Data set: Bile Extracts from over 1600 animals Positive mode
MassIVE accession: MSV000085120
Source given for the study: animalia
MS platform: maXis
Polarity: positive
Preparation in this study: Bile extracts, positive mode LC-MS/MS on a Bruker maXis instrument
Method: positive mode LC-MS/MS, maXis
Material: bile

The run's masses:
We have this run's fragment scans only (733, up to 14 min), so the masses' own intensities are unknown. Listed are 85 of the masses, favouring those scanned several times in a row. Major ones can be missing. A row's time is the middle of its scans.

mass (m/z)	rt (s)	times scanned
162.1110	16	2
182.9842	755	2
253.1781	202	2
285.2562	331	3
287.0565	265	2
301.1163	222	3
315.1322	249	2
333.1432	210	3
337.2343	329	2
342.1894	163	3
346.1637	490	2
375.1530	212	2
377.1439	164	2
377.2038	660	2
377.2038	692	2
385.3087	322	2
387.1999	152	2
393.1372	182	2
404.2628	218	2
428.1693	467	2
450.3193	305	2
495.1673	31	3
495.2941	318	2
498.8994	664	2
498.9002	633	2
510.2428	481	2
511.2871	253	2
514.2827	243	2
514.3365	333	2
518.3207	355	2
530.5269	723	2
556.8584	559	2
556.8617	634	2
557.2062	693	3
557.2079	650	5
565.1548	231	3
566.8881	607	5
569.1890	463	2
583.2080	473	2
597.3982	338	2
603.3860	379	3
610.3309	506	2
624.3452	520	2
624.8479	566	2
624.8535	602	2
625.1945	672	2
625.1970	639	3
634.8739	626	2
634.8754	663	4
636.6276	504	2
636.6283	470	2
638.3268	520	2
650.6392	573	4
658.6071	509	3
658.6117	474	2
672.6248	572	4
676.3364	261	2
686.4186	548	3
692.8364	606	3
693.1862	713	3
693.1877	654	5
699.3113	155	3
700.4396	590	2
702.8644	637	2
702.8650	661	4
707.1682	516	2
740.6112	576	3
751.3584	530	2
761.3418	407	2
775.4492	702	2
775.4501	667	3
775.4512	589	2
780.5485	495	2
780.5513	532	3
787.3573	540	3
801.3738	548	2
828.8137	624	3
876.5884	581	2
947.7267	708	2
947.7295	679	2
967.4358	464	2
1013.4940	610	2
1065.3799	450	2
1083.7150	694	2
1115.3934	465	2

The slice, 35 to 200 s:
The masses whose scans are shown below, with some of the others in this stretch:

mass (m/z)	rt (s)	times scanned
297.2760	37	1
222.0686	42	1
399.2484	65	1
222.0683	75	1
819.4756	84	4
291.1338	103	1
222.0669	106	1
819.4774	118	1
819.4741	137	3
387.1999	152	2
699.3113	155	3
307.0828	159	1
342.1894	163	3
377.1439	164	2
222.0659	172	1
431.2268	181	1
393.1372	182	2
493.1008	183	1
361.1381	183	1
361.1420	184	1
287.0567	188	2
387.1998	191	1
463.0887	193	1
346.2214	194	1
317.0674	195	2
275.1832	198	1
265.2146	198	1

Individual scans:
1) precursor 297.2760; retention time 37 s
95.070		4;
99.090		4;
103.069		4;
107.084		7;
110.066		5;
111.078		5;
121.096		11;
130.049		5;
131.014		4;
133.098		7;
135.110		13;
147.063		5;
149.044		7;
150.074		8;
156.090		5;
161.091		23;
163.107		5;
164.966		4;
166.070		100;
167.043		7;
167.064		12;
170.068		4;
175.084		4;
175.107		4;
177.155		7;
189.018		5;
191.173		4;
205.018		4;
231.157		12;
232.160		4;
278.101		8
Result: Ion formula probably C19H37O2+. A better scan would help confirm this. Some main peaks are unassigned, so the spectrum may be mixed.

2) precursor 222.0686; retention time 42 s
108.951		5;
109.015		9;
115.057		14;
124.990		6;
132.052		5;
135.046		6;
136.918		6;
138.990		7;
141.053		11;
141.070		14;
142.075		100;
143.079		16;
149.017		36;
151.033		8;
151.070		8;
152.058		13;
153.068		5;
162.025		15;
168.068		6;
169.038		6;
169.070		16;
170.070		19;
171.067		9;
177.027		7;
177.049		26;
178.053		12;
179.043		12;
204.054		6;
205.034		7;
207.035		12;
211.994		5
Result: Ion formula probably C10H12N3OS+. This spectrum alone may not be enough to confirm it. Some main peaks are unassigned, so the spectrum may be mixed.

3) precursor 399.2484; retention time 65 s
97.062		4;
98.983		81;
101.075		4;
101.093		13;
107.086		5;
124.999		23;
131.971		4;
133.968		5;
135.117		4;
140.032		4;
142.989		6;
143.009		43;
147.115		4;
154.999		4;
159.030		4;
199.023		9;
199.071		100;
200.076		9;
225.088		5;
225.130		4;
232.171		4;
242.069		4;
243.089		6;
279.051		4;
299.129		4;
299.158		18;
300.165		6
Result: [M+H]+ of C18H39O7P. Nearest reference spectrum Tri(butoxyethyl)phosphate, C(CCC)OCCOP(=O)(OCCOCCCC)OCCOCCCC; the fit is partial, so an isomer is as likely. Compound class: Organic phosphoric acids and derivatives.
Annotated peaks:
- 124.999 = C2H6O4P+
- 143.009 = C2H8O5P+
- 199.071 = C6H16O5P+
- 225.088 = C8H18O5P+
- 299.158 = C12H28O6P+

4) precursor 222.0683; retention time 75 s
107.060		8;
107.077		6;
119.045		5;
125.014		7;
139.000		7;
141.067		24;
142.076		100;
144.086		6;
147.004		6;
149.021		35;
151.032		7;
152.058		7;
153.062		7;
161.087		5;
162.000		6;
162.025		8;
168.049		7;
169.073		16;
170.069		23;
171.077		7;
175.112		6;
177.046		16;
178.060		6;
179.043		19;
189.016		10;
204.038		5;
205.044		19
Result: Ion formula C12H13ClNO+; adduct and structure open. A better scan would help confirm this.

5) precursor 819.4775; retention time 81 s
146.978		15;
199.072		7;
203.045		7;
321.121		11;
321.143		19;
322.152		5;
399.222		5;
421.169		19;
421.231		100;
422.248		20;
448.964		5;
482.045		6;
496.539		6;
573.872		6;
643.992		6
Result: Ion formula probably C36H78NaO14P2+. A better scan would help confirm this.

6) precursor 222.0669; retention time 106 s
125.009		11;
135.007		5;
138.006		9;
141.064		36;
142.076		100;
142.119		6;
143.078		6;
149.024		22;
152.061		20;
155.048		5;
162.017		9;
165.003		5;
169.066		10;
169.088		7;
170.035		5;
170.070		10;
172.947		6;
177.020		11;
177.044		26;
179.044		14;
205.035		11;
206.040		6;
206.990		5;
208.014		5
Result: Ion formula probably C12H13ClNO+. This spectrum alone may not be enough to confirm it.
Annotated peaks:
- 142.076 = C11H10+•
- 152.061 = C12H8+•
- 170.035 = C8H9ClNO+ (C4H4 lost)
- 177.044 = C11H10Cl+ (CH3NO lost)

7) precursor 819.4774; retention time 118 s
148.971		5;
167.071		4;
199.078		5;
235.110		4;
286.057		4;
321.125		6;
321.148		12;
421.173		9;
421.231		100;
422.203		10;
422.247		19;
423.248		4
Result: Ion formula probably C36H78NaO14P2+. A better scan would help confirm this.
Annotated peaks:
- 235.110 = C17H15O+

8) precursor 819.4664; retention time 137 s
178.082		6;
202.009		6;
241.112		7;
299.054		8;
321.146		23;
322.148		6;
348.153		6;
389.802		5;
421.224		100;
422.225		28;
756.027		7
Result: Ion formula probably C36H78NaO14P2+.

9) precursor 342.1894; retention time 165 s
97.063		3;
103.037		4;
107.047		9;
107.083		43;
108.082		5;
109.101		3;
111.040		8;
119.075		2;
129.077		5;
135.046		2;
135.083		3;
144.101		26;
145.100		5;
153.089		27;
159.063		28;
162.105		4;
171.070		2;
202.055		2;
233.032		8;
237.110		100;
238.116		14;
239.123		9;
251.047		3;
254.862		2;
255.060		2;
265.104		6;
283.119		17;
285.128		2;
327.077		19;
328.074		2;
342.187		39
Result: Ion formula probably C17H28NO6+.
Annotated peaks:
- 103.037 = C4H7O3+
- 144.101 = C7H14NO2+
- 145.100 = C11H13+
- 159.063 = C7H11O4+
- 237.110 = C13H17O4+
- 265.104 = C14H17O5+
- 342.187 = C17H28NO6+ precursor

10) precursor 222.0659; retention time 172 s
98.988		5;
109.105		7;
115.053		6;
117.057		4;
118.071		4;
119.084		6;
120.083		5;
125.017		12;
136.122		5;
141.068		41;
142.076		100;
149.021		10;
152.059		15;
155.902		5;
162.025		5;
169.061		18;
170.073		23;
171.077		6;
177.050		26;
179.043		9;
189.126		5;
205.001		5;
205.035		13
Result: Ion formula probably C12H13ClNO+. A better scan would help confirm this. Some main peaks are unassigned, so the spectrum may be mixed.

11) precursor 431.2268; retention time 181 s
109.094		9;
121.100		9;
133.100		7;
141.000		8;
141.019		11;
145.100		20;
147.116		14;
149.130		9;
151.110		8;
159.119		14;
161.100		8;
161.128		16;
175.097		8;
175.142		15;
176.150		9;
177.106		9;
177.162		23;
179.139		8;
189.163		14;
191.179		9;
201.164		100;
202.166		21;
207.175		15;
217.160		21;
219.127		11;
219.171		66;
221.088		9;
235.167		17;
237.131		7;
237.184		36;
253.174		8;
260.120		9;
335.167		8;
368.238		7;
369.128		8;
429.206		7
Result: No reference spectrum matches. Formula: undetermined. Low-mass fragments fit 147.116 C11H15+, 145.100 C11H13+, 133.100 C10H13+, 121.100 C9H13+.

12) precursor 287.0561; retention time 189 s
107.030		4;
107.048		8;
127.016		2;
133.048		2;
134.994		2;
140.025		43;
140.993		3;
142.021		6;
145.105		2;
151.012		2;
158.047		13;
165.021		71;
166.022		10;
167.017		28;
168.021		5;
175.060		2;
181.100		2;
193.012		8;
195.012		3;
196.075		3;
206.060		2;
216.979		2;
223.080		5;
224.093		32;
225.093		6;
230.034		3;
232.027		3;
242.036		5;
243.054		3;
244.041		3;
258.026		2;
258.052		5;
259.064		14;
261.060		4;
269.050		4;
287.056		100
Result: Ion formula C15H12ClN2O2+; adduct and structure open.
Annotated peaks:
- 107.048 = C7H7O+
- 140.025 = C7H7ClN+
- 158.047 = C9H6N2O+•
- 165.021 = C8H6ClN2+
- 224.093 = C14H12N2O+•
- 242.036 = C14H9ClNO+ (CH3NO lost)
- 287.056 = C15H12ClN2O2+ precursor

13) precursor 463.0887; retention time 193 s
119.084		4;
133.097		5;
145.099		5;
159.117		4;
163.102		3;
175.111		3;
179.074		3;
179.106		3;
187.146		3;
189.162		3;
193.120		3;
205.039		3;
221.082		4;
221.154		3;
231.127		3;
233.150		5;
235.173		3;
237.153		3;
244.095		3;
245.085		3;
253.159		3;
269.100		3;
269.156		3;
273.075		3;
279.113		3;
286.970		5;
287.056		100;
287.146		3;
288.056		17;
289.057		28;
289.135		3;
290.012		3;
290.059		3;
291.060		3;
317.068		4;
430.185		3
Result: [M+H]+ of C21H19ClN2O8; a weak lead is Oxazepam glucuronide, O=C1Nc2ccc(Cl)cc2C(c2ccccc2)=NC1OC1OC(C(=O)O)C(O)C(O)C1O or something close to it.
Annotated peaks:
- 119.084 = C9H11+
- 133.097 = C5H13N2O2+
- 145.099 = C11H13+
- 221.082 = C12H14ClN2+
- 287.056 = C15H12ClN2O2+
- 288.056 = C19H11ClN+
- 289.057 = C11H14ClN2O5+

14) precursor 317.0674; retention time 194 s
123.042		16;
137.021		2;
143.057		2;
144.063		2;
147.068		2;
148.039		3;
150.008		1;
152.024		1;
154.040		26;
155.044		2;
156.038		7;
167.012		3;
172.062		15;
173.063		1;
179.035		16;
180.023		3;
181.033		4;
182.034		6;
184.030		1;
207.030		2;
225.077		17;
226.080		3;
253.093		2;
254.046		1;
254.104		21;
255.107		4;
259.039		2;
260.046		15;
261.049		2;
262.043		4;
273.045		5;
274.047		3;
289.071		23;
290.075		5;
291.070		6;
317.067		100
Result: Ion formula probably C16H14ClN2O3+.
Annotated peaks:
- 137.021 = C7H5O3+
- 148.039 = C8H6NO2+
- 150.008 = C8H5ClN+
- 152.024 = C8H7ClN+
- 154.040 = C8H9ClN+
- 172.062 = C10H8N2O+•
- 179.035 = C9H8ClN2+
- 182.034 = C9H9ClNO+
- 207.030 = C10H8ClN2O+
- 254.104 = C15H14N2O2+•
- 260.046 = C14H11ClNO2+ (C2H3NO lost)
- 274.047 = C14H11ClN2O2+•
- 289.071 = C15H14ClN2O2+ (CO lost)
- 317.067 = C16H14ClN2O3+ precursor
Candidates for C16H13ClN2O3 [M+H]+, with the chance of each:
- 14% CN1C(=O)CN=C(c2cc(O)ccc2O)c2cc(Cl)ccc21
- 86% none of these

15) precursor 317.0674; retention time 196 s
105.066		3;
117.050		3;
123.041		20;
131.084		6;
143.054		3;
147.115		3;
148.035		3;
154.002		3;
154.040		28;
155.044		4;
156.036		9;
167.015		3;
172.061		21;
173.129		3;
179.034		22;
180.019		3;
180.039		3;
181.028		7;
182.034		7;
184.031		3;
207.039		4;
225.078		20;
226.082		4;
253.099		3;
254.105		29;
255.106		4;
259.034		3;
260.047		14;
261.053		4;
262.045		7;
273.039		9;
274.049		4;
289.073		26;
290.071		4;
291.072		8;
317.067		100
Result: Ion formula probably C16H14ClN2O3+.

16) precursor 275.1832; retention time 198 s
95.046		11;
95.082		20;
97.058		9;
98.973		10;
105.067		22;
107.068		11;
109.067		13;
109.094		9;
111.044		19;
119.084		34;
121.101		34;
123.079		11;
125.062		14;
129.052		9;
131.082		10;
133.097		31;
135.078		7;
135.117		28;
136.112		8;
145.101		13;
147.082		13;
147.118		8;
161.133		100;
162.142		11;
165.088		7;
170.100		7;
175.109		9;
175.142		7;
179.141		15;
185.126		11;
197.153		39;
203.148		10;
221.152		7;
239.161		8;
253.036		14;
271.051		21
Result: Ion formula probably C14H27O5+.

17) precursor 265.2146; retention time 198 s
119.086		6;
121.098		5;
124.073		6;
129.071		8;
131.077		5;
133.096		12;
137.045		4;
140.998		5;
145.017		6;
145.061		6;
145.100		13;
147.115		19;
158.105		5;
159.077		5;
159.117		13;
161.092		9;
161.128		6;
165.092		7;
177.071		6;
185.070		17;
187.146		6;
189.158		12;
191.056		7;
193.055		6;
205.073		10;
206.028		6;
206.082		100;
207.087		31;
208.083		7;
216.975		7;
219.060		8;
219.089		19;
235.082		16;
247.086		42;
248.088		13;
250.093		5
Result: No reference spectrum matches. Formula: undetermined. Low-mass fragments fit 147.115 C11H15+, 119.086 C9H11+.

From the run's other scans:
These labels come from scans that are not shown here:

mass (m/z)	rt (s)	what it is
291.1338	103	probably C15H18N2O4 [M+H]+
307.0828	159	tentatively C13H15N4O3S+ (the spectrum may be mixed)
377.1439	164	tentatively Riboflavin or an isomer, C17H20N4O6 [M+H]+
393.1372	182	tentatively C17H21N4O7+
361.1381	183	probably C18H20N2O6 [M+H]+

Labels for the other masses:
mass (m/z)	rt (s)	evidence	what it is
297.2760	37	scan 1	tentatively C19H37O2+ (the spectrum may be mixed)
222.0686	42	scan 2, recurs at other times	tentatively C10H12N3OS+ (the spectrum may be mixed) (perhaps background, or a peak's tail)
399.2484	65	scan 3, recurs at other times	tentatively Tri(butoxyethyl)phosphate or an isomer, C18H39O7P [M+H]+, usually a lab contaminant (perhaps background, or a peak's tail)
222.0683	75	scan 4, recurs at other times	probably C12H13ClNO+ (perhaps background, or a peak's tail)
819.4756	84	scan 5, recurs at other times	tentatively C36H78NaO14P2+ (perhaps background, or a peak's tail)
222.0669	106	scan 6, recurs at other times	tentatively C12H13ClNO+ (perhaps background, or a peak's tail)
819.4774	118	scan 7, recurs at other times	tentatively C36H78NaO14P2+ (perhaps background, or a peak's tail)
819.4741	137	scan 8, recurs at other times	tentatively C36H78NaO14P2+ (perhaps background, or a peak's tail)
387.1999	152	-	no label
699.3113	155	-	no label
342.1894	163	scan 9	tentatively C17H28NO6+
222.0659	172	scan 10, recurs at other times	tentatively C12H13ClNO+ (the spectrum may be mixed) (perhaps background, or a peak's tail)
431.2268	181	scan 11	no label
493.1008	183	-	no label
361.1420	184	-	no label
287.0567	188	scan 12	C15H12ClN2O2+
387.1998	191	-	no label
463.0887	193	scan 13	tentatively Oxazepam glucuronide or an isomer, C21H19ClN2O8 [M+H]+
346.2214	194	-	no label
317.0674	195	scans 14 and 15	tentatively C16H14ClN2O3+
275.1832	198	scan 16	tentatively C14H27O5+
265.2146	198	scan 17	no label